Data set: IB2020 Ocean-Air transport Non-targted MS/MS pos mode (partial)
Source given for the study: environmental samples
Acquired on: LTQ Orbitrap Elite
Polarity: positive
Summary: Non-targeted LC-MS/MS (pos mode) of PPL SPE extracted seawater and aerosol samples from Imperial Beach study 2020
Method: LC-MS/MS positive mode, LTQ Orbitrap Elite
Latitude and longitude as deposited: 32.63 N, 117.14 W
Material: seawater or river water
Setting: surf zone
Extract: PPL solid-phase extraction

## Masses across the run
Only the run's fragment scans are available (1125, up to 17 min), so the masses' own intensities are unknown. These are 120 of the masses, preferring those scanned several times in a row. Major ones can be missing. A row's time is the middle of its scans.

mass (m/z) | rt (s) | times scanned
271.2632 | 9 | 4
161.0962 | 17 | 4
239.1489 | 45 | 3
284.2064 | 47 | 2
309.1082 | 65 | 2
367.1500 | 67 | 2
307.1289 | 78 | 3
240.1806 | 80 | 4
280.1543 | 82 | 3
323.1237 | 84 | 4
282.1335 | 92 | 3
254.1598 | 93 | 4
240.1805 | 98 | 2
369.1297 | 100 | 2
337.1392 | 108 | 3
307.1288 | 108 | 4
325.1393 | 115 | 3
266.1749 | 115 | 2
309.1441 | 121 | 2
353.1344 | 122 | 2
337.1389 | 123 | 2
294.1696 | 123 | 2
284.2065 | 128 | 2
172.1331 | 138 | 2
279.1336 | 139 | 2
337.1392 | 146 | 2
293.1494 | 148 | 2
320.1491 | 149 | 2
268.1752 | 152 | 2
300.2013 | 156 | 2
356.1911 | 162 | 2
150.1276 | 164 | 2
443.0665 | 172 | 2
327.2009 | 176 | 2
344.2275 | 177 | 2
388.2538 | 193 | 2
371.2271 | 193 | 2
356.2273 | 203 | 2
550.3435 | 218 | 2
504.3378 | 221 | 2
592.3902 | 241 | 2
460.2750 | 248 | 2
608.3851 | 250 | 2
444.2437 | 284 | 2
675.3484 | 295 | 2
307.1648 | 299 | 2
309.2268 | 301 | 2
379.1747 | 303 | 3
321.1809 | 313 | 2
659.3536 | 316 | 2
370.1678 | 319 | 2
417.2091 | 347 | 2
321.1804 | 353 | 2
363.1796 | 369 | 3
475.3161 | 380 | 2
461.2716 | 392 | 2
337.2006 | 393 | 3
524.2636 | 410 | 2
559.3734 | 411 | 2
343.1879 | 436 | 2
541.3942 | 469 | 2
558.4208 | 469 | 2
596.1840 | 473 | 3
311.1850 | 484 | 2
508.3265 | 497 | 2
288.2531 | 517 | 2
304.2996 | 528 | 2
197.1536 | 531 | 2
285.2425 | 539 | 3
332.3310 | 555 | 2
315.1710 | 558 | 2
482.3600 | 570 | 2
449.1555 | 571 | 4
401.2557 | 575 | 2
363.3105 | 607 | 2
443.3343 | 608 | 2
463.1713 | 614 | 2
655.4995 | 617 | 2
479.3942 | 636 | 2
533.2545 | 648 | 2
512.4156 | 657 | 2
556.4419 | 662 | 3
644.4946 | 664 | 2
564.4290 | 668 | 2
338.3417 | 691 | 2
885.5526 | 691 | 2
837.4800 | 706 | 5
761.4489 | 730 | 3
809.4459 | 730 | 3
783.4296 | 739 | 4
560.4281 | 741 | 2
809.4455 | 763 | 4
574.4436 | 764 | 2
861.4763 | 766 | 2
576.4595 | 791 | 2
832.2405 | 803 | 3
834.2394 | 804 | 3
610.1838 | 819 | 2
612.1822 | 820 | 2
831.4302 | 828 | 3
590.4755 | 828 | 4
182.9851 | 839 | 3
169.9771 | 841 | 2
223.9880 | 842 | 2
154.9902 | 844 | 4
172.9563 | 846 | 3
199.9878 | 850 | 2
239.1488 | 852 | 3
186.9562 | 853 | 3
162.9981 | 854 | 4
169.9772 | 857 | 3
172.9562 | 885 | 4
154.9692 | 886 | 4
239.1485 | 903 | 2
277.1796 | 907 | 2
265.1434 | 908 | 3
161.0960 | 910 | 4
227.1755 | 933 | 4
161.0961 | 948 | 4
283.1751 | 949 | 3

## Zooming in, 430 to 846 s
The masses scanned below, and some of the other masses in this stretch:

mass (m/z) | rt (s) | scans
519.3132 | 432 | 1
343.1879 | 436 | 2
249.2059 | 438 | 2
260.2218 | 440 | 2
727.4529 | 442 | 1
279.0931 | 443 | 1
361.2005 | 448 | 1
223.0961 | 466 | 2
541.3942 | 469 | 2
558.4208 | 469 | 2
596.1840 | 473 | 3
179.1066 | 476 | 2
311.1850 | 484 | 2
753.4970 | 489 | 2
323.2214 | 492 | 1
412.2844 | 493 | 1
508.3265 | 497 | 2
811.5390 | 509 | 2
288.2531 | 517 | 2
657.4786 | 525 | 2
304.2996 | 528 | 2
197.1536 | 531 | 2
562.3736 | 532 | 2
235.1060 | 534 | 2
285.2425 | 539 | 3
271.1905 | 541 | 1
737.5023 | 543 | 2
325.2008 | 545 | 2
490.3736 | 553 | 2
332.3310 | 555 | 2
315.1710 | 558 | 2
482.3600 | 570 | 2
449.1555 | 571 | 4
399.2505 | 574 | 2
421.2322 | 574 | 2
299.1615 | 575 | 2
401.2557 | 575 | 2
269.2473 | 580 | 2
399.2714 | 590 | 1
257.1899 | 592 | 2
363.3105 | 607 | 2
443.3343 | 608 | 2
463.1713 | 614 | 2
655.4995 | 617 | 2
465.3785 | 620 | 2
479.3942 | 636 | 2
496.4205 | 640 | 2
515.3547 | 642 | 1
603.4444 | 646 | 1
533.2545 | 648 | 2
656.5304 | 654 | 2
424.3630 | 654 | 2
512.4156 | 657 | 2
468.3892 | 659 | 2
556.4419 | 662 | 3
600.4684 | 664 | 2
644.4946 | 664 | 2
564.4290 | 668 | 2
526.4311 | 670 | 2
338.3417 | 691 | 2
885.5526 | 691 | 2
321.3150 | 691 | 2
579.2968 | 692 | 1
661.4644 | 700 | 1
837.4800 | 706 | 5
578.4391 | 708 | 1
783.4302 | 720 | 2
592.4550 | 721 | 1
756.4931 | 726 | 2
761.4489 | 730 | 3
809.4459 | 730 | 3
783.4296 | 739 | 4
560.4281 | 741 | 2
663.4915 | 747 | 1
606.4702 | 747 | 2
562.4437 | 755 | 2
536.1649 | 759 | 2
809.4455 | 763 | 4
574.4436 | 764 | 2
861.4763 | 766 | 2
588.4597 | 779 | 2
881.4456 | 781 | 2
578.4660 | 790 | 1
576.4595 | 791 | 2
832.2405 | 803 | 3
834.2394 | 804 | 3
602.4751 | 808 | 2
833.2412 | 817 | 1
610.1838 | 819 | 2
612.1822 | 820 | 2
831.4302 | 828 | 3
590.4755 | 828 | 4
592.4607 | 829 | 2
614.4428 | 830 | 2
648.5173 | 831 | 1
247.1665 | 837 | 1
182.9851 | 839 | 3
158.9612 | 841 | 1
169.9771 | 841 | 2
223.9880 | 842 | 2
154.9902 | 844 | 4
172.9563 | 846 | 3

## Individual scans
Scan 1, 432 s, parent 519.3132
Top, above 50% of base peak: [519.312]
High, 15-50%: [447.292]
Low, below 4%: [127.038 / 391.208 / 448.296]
Tentatively CCCCCCCOCCOCCOCCOCCOCCOCCOCCOCCC(=O)O (C24H48O10, [M+Na]+). (p = 0.62).
Annotated peaks: 447.292 C21H44NaO8+ loss of C3H4O2; 519.312 C24H48NaO10+ (precursor)
Chance of each structure for C24H48O10 [M+Na]+: CCCCCCCOCCOCCOCCOCCOCCOCCOCCOCCC(=O)O, p=0.62; other, p=0.38

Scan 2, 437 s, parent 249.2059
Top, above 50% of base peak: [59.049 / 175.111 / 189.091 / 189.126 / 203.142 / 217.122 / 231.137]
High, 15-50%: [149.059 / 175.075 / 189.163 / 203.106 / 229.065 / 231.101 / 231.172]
Best ion formula, uncertain: C13H29O4+. The call may need more than this one scan.

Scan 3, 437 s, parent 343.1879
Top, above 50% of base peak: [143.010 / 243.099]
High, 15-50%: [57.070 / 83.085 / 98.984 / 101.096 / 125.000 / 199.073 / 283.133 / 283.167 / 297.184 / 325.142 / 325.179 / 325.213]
Ion C14H32O7P+, likely [M+H]+ of C14H31O7P; structure open. This scan alone may not settle the call. (p = 0.72).
Annotated peaks: 57.070 C4H9+; 83.085 C6H11+; 98.984 H4O4P+; 101.096 C6H13O+; 125.000 C2H6O4P+; 143.010 C2H8O5P+; 199.073 C6H16O5P+ loss of C8H16O2; 243.099 C8H20O6P+ loss of C6H12O
Chance of each structure for C14H31O7P [M+H]+: bis(2-butoxyethyl) 2-hydroxyethyl phosphate, CCCCOCCOP(=O)(OCCO)OCCOCCCC, p=0.33; other, p=0.67

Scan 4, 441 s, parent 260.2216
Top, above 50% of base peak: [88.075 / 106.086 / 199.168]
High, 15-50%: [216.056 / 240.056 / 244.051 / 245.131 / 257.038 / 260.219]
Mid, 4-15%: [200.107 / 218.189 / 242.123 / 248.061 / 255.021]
Likely N,N-bis(2-hydroxyethyl)decanamide, CCCCCCCCCC(=O)N(CCO)CCO (C14H29NO3, [M+H]+). (p = 0.73). Likely class: Fatty Acyls. This scan alone may not settle the call.
Annotated peaks: 88.075 C4H10NO+ loss of C10H20O2; 106.086 C4H12NO2+ from *N(CCO)CCO; 199.168 C12H23O2+ loss of C2H7NO; 260.219 C14H30NO3+ (precursor)
Chance of each structure for C14H29NO3 [M+H]+: N,N-bis(2-hydroxyethyl)decanamide, CCCCCCCCCC(=O)N(CCO)CCO, p=0.73; other, p=0.27

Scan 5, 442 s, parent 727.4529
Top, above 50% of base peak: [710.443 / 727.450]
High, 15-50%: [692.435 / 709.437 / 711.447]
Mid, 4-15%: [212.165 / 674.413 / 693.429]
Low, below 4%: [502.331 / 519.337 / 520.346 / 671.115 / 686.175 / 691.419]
Best ion formula, uncertain: C41H63N2O9+. This scan alone may not settle the call.

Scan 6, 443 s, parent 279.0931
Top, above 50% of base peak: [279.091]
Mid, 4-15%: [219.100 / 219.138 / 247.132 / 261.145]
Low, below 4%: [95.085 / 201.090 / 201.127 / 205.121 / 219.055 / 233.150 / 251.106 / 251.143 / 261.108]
Low-mass fragments fit 95.085 C7H11+. No confident formula. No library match.

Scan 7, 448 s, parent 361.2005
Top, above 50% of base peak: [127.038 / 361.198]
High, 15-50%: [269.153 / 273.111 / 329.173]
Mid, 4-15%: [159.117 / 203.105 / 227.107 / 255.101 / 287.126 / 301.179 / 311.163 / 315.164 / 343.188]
The ion is C21H29O5+. (p = 0.99).
Annotated peaks: 127.038 C6H7O3+; 159.117 C12H15+; 203.105 C13H15O2+ loss of C8H14O3; 269.153 C18H21O2+ loss of C3H8O3; 273.111 C16H17O4+ loss of C5H12O; 287.126 C17H19O4+ loss of C4H10O; 301.179 C19H25O3+ loss of C2H4O2; 311.163 C20H23O3+; 329.173 C20H25O4+ loss of CH4O; 343.188 C21H27O4+ loss of H2O; 361.198 C21H29O5+ (precursor)

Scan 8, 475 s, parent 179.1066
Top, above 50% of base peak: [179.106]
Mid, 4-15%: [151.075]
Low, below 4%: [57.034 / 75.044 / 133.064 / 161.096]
The ion is C11H15O2+. (p = 1.00).
Annotated peaks: 57.034 C3H5O+ loss of C8H10O; 75.044 C3H7O2+ loss of C8H8; 133.064 C9H9O+ loss of C2H6O; 151.075 C9H11O2+ loss of C2H4; 161.096 C11H13O+ loss of H2O; 179.106 C11H15O2+ (precursor)

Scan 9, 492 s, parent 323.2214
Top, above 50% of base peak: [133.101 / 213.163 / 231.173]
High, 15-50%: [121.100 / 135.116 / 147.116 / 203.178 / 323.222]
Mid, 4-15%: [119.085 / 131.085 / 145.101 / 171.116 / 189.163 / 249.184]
The ion is C19H31O4+. (p = 1.00).
Annotated peaks: 119.085 C9H11+; 121.100 C9H13+; 131.085 C10H11+ loss of C9H20O4; 133.101 C10H13+ loss of C9H18O4; 135.116 C10H15+ loss of C9H16O4; 145.101 C11H13+ loss of C8H18O4; 147.116 C11H15+ loss of C8H16O4; 171.116 C13H15+; 189.163 C14H21+ loss of C5H10O4; 203.178 C15H23+ loss of C4H8O4; 213.163 C16H21+; 231.173 C16H23O+ loss of C3H8O3; 249.184 C16H25O2+ loss of C3H6O2; 323.222 C19H31O4+ (precursor)

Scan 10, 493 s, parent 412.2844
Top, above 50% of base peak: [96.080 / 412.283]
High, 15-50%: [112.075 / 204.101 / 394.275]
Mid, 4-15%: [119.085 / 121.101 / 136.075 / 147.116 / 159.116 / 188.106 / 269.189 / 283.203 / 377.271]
The ion is C26H38NO3+. (p = 0.99).
Annotated peaks: 96.080 C6H10N+; 112.075 C6H10NO+; 119.085 C9H11+; 121.101 C9H13+; 136.075 C8H10NO+; 147.116 C11H15+; 159.116 C12H15+; 188.106 C12H14NO+; 204.101 C12H14NO2+; 269.189 C19H25O+ loss of C7H13NO2; 283.203 C20H27O+ loss of C6H11NO2; 377.271 C26H35NO+•; 412.283 C26H38NO3+ (precursor)

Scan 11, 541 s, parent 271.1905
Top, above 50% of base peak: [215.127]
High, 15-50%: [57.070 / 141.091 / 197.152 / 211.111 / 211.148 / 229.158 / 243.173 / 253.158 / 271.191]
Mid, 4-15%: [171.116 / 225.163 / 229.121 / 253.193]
Best ion formula, uncertain: C15H27O4+. (p = 0.67).
Annotated peaks: 57.070 C4H9+; 141.091 C8H13O2+ loss of C7H14O2; 171.116 C13H15+; 197.152 C12H21O2+ loss of C3H6O2; 215.127 C11H19O4+ loss of C4H8; 271.191 C15H27O4+ (precursor)

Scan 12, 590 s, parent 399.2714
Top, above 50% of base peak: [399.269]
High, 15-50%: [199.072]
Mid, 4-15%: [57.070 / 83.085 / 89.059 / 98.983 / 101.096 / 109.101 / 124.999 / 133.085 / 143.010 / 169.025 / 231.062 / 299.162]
Low-mass fragments fit 133.085 C6H13O3+, 109.101 C8H13+, 101.096 C6H13O+, 89.059 C4H9O2+, 83.085 C6H11+, 57.070 C4H9+. Often a marker: 133.085 (polyethylene glycol unit), 89.059 (polyethylene glycol unit); isomers are possible. No confident formula. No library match.

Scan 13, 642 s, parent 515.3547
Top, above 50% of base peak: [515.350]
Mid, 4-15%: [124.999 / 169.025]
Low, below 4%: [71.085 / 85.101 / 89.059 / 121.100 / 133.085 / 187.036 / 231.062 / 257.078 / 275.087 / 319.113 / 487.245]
Best ion formula, uncertain: C26H52NaO8+. (p = 0.51).
Annotated peaks: 71.085 C5H11+; 85.101 C6H13+; 89.059 C4H9O2+; 121.100 C9H13+; 133.085 C6H13O3+; 515.350 C26H52NaO8+ (precursor)

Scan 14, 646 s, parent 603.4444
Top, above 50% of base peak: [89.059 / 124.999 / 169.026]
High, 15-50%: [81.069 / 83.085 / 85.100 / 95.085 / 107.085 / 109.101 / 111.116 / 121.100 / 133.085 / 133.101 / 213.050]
Ion C31H64NaO9+, likely [M+Na]+ of C31H64O9; structure open. This ion alone may not settle the call. (p = 0.76).
Annotated peaks: 81.069 C6H9+; 83.085 C6H11+; 85.100 C6H13+; 95.085 C7H11+; 107.085 C8H11+; 109.101 C8H13+; 111.116 C8H15+; 121.100 C9H13+; 133.101 C10H13+

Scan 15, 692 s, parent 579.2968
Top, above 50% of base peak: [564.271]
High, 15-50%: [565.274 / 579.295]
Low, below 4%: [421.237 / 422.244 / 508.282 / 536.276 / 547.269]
Ion C35H39N4O4+, likely [M+H]+ of C35H38N4O4; structure open. (p = 0.73).
Annotated peaks: 564.271 C34H36N4O4+•; 579.295 C35H39N4O4+ (precursor)
Chance of each structure for C35H38N4O4 [M+H]+: CCC1=C(C)C2=NC1=CC1=C(C)C3=C(O)CC(=C4NC(=C(C)C5=NC(=C2)C(C(C)=O)=C5C)C(C)C4CCC(=O)OC)C3=N1, p=0.14; CCC(O)=C1C2=NC(=C1C)C=C1NC(=C3CC(=O)C4=C(C)C(=CC5=NC(=C2)C(C)=C5CC)N=C34)C(CCC(=O)OC)C1C, p=0.09; other, p=0.77

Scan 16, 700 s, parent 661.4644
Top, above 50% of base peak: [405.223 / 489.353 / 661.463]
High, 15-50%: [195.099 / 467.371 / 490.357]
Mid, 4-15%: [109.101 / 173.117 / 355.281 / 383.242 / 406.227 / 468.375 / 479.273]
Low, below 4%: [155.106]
Best ion formula, uncertain: C37H66NaO8+.
Annotated peaks: 109.101 C8H13+; 173.117 C9H17O3+; 195.099 C9H16NaO3+; 355.281 C19H40NaO4+; 383.242 C21H35O6+; 405.223 C21H34NaO6+; 467.371 C28H51O5+ loss of C9H15NaO3; 489.353 C28H50NaO5+ loss of C9H16O3; 661.463 C37H66NaO8+ (precursor)

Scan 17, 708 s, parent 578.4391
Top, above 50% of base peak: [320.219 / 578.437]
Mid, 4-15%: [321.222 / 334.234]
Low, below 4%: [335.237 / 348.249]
Best ion formula, uncertain: C32H61NNaO6+. (p = 0.68).
Annotated peaks: 320.219 C17H31NNaO3+; 334.234 C18H33NNaO3+; 578.437 C32H61NNaO6+ (precursor)

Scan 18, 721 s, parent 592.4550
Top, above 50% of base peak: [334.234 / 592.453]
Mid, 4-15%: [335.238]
Ion C33H63NNaO6+, likely [M+Na]+ of C33H63NO6; structure open. (p = 0.90). Likely class: Carboxylic acids and derivatives.
Annotated peaks: 334.234 C18H33NNaO3+; 592.453 C33H63NNaO6+ (precursor)
Chance of each structure for C33H63NO6 [M+Na]+: CC(C)CCCCCCCCCCC(CC(=O)NCC(=O)O)OC(=O)CC(O)CCCCCCCCCC(C)C (in silico), p=0.12; COC(=O)CNC(=O)CC(CCCCCCCCCC(C)C)OC(=O)CC(O)CCCCCCCCCC(C)C (in silico), p=0.05; other, p=0.83

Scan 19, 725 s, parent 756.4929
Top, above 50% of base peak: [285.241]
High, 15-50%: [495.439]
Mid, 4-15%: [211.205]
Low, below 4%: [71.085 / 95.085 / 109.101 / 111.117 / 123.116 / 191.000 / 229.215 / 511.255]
sulfoquinovosyldiacylglycerol; SQDG 14:0_14:0; C37H70O12S; [M+NH4]+.
Annotated peaks: 211.205 C14H27O+; 285.241 C17H33O3+; 495.439 C31H59O4+

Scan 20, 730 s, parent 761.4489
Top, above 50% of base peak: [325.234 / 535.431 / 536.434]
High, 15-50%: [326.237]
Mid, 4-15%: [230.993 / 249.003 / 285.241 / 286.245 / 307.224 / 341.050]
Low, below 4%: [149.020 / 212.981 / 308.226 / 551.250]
Comes out with scan 19, and the two masses fit one molecule, C37H70O12S, as [M+NH4]+ there and [M+Na]+ here. A weak lead: SQDG 28:0, C37H70O12S, [M+Na]+. (p = 0.68).
Annotated peaks: 230.993 C6H8NaO6S+; 249.003 C6H10NaO7S+; 285.241 C17H33O3+; 307.224 C17H32NaO3+; 325.234 C17H34NaO4+; 535.431 C31H60NaO5+

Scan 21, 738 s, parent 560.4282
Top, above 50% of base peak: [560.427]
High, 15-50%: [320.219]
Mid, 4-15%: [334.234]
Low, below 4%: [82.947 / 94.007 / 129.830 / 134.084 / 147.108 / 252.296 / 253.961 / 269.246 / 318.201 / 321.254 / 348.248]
Ion C32H59NNaO5+, likely [M+Na]+ of C32H59NO5; structure open. This scan alone may not settle the call. (p = 0.89).
Annotated peaks: 269.246 C17H33O2+; 320.219 C17H31NNaO3+; 334.234 C18H33NNaO3+; 560.427 C32H59NNaO5+ (precursor)
Chance of each structure for C32H59NO5 [M+Na]+: 2-[8-[(Z)-tetradec-9-enoyl]oxyhexadecanoylamino]acetic acid, CCCCC=CCCCCCCCC(=O)OC(CCCCCCCC)CCCCCCC(=O)NCC(=O)O, p=0.20; CC(C)CCCCCCC=CCCC(=O)OC(CCCCCCCCCCC(C)C)CC(=O)NCC(=O)O (in silico), p=0.04; other, p=0.76

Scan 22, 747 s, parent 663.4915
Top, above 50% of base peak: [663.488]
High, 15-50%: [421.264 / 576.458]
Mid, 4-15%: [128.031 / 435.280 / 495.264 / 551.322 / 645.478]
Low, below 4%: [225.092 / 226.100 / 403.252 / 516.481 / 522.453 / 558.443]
[M+Na]+ of C36H68N2O7; a weak lead is Topostin D (D640), CCCCCCCCCCCCCC(CC(=O)NCC(=O)NC(CO)C(=O)O)OC(=O)CCCCCCCCCCCC(C)C or something close to it. (p = 0.52). Likely class: Carboxylic acids and derivatives.
Annotated peaks: 128.031 C3H7NNaO3+; 421.264 C21H38N2NaO5+; 435.280 C22H40N2NaO5+; 645.478 C36H66N2NaO6+ loss of H2O; 663.488 C36H68N2NaO7+ (precursor)

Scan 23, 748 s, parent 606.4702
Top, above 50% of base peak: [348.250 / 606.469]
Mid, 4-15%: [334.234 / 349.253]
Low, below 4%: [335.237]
Best ion formula, uncertain: C34H65NNaO6+. (p = 0.66).
Annotated peaks: 334.234 C18H33NNaO3+; 348.250 C19H35NNaO3+; 606.469 C34H65NNaO6+ (precursor)

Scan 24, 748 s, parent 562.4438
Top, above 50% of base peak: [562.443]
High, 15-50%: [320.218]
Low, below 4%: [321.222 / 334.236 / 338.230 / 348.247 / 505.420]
Ion C32H61NNaO5+, likely [M+Na]+ of C32H61NO5; structure open. (p = 0.99). Likely class: Carboxylic acids and derivatives.
Annotated peaks: 320.218 C17H31NNaO3+; 338.230 C17H33NNaO4+; 505.420 C30H58NaO4+ loss of C2H3NO; 562.443 C32H61NNaO5+ (precursor)

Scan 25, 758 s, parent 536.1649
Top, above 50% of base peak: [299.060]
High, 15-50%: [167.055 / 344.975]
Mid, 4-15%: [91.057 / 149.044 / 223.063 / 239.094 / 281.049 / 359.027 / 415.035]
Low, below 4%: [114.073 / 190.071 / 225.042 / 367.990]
Likely siloxane background ion. (p = 0.95)

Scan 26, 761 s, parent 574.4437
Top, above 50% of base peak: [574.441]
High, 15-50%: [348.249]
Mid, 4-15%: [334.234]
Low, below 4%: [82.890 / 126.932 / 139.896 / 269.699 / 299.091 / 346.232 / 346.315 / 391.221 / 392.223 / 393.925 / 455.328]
Ion C33H61NNaO5+, likely [M+Na]+ of C33H61NO5; structure open. (p = 0.92). Likely class: Carboxylic acids and derivatives. This scan alone may not settle the call.
Annotated peaks: 334.234 C18H33NNaO3+; 348.249 C19H35NNaO3+; 574.441 C33H61NNaO5+ (precursor)
Chance of each structure for C33H61NO5 [M+Na]+: CC(C)CCCCCCCC=CCCC(=O)OC(CCCCCCCCCCC(C)C)CC(=O)NCC(=O)O, p=0.21; 2-[8-[(Z)-pentadec-9-enoyl]oxyhexadecanoylamino]acetic acid, CCCCCC=CCCCCCCCC(=O)OC(CCCCCCCC)CCCCCCC(=O)NCC(=O)O, p=0.12; other, p=0.67

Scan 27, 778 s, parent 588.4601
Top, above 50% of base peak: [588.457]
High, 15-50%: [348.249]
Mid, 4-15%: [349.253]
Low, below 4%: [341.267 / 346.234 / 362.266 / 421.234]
Ion C34H63NNaO5+, likely [M+Na]+ of C34H63NO5; structure open. (p = 0.98).
Annotated peaks: 348.249 C19H35NNaO3+; 362.266 C20H37NNaO3+; 588.457 C34H63NNaO5+ (precursor)

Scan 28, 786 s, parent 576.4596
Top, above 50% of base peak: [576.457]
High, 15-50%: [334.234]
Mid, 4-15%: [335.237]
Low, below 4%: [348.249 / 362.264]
Ion C33H63NNaO5+, likely [M+Na]+ of C33H63NO5; structure open. (p = 1.00). Likely class: Carboxylic acids and derivatives.
Annotated peaks: 334.234 C18H33NNaO3+; 576.457 C33H63NNaO5+ (precursor)
Chance of each structure for C33H63NO5 [M+Na]+: Topostin B-553, CCCCCCCCCCCCCC(CC(=O)NCC(=O)O)OC(=O)CCCCCCCCCCCC(C)C, p=0.29; NAGly 15:0/16:0, CCCCCCCCCCCCCCC(=O)OC(CCCCCCCC)CCCCCCC(=O)NCC(=O)O, p=0.26; CC(C)CCCCCCCCCCCC(=O)OC(CCCCCCCCCCC(C)C)CC(=O)NCC(=O)O, p=0.08; CC(C)CCCCCCCCCCCC(CC(=O)NCC(=O)O)OC(=O)CCCCCCCCCCC(C)C, p=0.05; other, p=0.32

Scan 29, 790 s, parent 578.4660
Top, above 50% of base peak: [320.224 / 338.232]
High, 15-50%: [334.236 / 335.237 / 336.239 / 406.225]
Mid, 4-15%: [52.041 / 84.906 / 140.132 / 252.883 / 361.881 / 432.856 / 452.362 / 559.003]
The ion is C33H63NNaO5+. What was isolated is the M+2 isotope of that ion.

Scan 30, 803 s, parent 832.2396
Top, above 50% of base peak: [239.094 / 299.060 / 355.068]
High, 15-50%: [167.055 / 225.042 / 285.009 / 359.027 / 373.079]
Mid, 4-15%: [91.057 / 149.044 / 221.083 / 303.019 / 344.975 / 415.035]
Likely siloxane background ion. (p = 0.95)

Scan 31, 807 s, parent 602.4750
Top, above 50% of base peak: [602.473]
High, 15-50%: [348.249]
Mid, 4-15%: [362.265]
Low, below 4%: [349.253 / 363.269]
Ion C35H65NNaO5+, likely [M+Na]+ of C35H65NO5; structure open. (p = 0.99). Likely class: Carboxylic acids and derivatives.
Annotated peaks: 348.249 C19H35NNaO3+; 362.265 C20H37NNaO3+; 602.473 C35H65NNaO5+ (precursor)
Chance of each structure for C35H65NO5 [M+Na]+: 2-[9-[(Z)-hexadec-9-enoyl]oxyheptadecanoylamino]acetic acid, CCCCCCC=CCCCCCCCC(=O)OC(CCCCCCCC)CCCCCCCC(=O)NCC(=O)O, p=0.18; COC(=O)CNC(=O)CC(CCCCCCCCCCCC(C)C)OC(=O)CCC=CCCCCCCCC(C)C, p=0.07; CC(C)CCCCCCCCC=CCCC(=O)OC(CCCCCCCCCCCC(C)C)CC(=O)NCC(=O)O (in silico), p=0.04; other, p=0.71

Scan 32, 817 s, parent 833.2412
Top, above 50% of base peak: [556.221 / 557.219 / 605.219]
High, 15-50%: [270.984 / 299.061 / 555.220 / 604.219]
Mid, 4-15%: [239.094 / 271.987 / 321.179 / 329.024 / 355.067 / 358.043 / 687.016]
Likely siloxane background ion. This scan alone may not settle the call. (p = 0.93)

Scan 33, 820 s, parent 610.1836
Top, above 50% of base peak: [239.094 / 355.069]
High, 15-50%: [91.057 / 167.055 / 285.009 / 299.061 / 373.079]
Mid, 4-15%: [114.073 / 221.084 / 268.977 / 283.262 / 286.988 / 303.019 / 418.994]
Likely siloxane background ion. (p = 0.95)

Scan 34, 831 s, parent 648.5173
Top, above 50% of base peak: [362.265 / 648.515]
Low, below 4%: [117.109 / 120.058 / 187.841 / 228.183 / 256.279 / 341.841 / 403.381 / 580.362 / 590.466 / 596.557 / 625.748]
Ion C37H71NNaO6+, likely [M+Na]+ of C37H71NO6; structure open. (p = 0.83). Likely class: Carboxylic acids and derivatives. This ion alone may not settle the call.
Annotated peaks: 362.265 C20H37NNaO3+; 648.515 C37H71NNaO6+ (precursor)

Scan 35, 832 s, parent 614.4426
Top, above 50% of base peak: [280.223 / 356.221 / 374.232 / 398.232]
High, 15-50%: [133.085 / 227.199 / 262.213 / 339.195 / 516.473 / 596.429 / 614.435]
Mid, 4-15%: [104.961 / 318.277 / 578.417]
Best ion formula, uncertain: C32H65NNaO6S+. (p = 0.54).
Annotated peaks: 104.961 H2NaO3S+; 227.199 C14H27O2+; 262.213 C15H29NNaO+; 280.223 C15H31NNaO2+; 318.277 C21H36NO+; 339.195 C17H32NaO3S+; 356.221 C17H35NNaO3S+; 374.232 C17H37NNaO4S+; 398.232 C19H37NNaO4S+; 516.473 C32H63NNaO2+ loss of H2O4S; 596.429 C32H63NNaO5S+ loss of H2O; 614.435 C32H65NNaO6S+ (precursor)
Chance of each structure for C32H65NO6S [M+Na]+: CC(C)CCCCCCCCCCCC(O)C(CS(=O)(=O)O)NC(=O)C(O)CCCCCCCCCCC(C)C, p=0.19; other, p=0.81

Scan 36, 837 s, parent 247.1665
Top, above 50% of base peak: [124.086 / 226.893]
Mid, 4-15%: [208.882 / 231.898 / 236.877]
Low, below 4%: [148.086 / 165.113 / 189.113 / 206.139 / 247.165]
Likely inorganic or metal-containing ion. This scan alone may not settle the call. (p = 0.78)

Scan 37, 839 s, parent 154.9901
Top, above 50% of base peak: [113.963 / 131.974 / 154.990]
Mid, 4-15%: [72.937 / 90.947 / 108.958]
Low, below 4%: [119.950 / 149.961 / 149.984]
Likely inorganic or metal-containing ion. (p = 0.80)

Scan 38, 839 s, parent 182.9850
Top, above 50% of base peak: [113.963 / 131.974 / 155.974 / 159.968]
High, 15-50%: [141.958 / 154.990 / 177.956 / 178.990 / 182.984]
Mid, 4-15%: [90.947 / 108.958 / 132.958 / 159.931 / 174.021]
Likely inorganic or metal-containing ion. (p = 0.80)

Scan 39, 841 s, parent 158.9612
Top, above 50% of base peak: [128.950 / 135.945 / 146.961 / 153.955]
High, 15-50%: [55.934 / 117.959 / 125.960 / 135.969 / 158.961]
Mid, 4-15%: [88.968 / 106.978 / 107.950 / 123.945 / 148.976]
Likely inorganic or metal-containing ion. (p = 0.80)

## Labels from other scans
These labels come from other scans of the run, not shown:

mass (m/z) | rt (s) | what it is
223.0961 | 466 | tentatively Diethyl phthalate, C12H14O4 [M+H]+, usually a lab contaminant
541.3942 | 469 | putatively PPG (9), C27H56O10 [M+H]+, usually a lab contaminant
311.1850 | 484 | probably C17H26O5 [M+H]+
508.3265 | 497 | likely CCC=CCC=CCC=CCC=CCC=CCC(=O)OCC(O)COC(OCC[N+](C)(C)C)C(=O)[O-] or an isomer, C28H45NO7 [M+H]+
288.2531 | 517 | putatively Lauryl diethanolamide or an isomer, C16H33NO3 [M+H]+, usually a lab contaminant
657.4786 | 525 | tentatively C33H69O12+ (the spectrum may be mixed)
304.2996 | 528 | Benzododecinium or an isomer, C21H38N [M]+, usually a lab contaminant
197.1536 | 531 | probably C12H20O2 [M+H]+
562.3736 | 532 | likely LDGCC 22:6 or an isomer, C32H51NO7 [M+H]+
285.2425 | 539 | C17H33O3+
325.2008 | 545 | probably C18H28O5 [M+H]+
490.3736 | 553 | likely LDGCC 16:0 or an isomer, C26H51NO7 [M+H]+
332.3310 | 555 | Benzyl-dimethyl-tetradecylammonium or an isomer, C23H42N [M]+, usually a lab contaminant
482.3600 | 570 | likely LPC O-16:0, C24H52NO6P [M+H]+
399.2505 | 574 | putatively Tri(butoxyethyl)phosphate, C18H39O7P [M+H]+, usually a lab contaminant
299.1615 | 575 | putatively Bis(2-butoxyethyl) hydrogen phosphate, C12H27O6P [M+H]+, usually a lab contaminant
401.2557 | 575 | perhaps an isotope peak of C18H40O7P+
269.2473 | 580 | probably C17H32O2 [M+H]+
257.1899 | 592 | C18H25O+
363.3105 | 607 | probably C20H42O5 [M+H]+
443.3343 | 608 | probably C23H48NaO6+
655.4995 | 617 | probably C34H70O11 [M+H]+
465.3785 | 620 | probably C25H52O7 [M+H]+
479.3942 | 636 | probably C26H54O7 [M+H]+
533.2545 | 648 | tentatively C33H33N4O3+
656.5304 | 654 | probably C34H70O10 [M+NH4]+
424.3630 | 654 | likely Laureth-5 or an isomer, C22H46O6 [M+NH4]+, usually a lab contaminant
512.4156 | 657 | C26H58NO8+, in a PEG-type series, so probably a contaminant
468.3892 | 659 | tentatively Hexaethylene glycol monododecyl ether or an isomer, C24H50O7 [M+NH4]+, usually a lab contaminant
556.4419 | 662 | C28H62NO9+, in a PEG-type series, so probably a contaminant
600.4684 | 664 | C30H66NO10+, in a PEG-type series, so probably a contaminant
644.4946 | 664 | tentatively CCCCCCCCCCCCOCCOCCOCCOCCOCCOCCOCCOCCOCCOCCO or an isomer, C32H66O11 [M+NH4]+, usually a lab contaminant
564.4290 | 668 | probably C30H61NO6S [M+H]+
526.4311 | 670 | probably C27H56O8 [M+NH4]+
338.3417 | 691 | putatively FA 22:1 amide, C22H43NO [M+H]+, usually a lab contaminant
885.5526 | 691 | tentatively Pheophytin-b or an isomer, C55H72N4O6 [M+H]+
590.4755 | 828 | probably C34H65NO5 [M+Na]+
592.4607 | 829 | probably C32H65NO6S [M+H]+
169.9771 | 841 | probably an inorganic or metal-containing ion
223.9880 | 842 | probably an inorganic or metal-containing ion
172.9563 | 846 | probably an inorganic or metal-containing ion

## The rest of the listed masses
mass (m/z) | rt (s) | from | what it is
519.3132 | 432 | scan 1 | tentatively CCCCCCCOCCOCCOCCOCCOCCOCCOCCOCCC(=O)O, C24H48O10 [M+Na]+, usually a lab contaminant
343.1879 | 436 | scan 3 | probably C14H31O7P [M+H]+
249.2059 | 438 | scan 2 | tentatively C13H29O4+
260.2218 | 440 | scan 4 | likely N,N-bis(2-hydroxyethyl)decanamide, C14H29NO3 [M+H]+, usually a lab contaminant
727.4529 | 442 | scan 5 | tentatively C41H63N2O9+
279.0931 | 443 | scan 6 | not assigned
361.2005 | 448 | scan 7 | C21H29O5+
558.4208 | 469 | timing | probably [M+NH4]+ of the molecule that gives 541.3942 (putatively PPG (9)), usually a lab contaminant
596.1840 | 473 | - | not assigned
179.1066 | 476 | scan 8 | C11H15O2+
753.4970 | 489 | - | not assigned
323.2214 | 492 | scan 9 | C19H31O4+
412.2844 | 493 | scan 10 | C26H38NO3+
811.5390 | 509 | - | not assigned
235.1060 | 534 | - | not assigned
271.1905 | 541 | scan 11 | tentatively C15H27O4+
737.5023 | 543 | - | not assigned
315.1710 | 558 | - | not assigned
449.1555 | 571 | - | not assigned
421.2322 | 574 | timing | probably [M+Na]+ of the molecule that gives 399.2505 (putatively Tri(butoxyethyl)phosphate), usually a lab contaminant
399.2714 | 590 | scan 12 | not assigned
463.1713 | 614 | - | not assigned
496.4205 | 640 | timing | probably [M+NH4]+ of the molecule that gives 479.3942 (C26H54O7)
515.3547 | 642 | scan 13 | tentatively C26H52NaO8+
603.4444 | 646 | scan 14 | probably C31H64O9 [M+Na]+
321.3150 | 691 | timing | probably [M+H-NH3]+ of the molecule that gives 338.3417 (putatively FA 22:1 amide), usually a lab contaminant
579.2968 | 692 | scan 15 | probably C35H38N4O4 [M+H]+
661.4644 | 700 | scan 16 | tentatively C37H66NaO8+
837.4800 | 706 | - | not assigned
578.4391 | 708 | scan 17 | tentatively C32H61NNaO6+
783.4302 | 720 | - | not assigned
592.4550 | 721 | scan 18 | probably C33H63NO6 [M+Na]+
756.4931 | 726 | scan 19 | SQDG 14:0_14:0, C37H70O12S [M+NH4]+
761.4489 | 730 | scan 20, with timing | probably [M+Na]+ of the molecule that gives 756.4931 (SQDG 14:0_14:0)
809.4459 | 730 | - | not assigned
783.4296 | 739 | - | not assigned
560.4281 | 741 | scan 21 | probably C32H59NO5 [M+Na]+
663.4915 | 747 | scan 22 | tentatively Topostin D (D640) or an isomer, C36H68N2O7 [M+Na]+
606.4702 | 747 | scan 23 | tentatively C34H65NNaO6+
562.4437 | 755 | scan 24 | probably C32H61NO5 [M+Na]+
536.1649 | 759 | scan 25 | probably a siloxane background ion
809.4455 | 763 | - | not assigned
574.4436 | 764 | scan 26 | probably C33H61NO5 [M+Na]+
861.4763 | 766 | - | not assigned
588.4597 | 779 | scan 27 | probably C34H63NO5 [M+Na]+
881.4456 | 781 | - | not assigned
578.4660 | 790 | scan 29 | perhaps an isotope peak of C33H63NNaO5+
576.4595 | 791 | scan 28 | probably C33H63NO5 [M+Na]+
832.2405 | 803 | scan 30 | probably a siloxane background ion
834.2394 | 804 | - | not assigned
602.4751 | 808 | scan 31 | probably C35H65NO5 [M+Na]+
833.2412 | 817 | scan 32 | probably a siloxane background ion
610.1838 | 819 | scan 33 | probably a siloxane background ion
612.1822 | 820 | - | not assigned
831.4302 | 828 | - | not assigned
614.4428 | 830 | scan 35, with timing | probably [M+Na]+ of the molecule that gives 592.4607 (C32H65NO6S)
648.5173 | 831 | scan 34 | probably C37H71NO6 [M+Na]+
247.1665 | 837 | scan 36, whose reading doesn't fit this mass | not assigned
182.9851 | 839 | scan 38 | probably an inorganic or metal-containing ion
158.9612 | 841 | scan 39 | probably an inorganic or metal-containing ion
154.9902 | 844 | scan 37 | probably an inorganic or metal-containing ion

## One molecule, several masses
- At 469 s, 2 masses probably come from one molecule, putatively PPG (9) (C27H56O10), usually a lab contaminant: 541.3942 [M+H]+ and 558.4208 [M+NH4]+.
- At 574 s, 2 masses probably come from one molecule, putatively Tri(butoxyethyl)phosphate (C18H39O7P), usually a lab contaminant: 399.2505 [M+H]+ and 421.2322 [M+Na]+.
- At 636 s, 2 masses probably come from one molecule, C26H54O7: 479.3942 [M+H]+ and 496.4205 [M+NH4]+.
- At 691 s, 2 masses probably come from one molecule, putatively FA 22:1 amide (C22H43NO), usually a lab contaminant: 338.3417 [M+H]+ and 321.3150 [M+H-NH3]+.
- At 726 s, 2 masses probably come from one molecule, SQDG 14:0_14:0 (C37H70O12S): 756.4931 [M+NH4]+ and 761.4489 [M+Na]+.
- At 829 s, 2 masses probably come from one molecule, C32H65NO6S: 592.4607 [M+H]+ and 614.4428 [M+Na]+.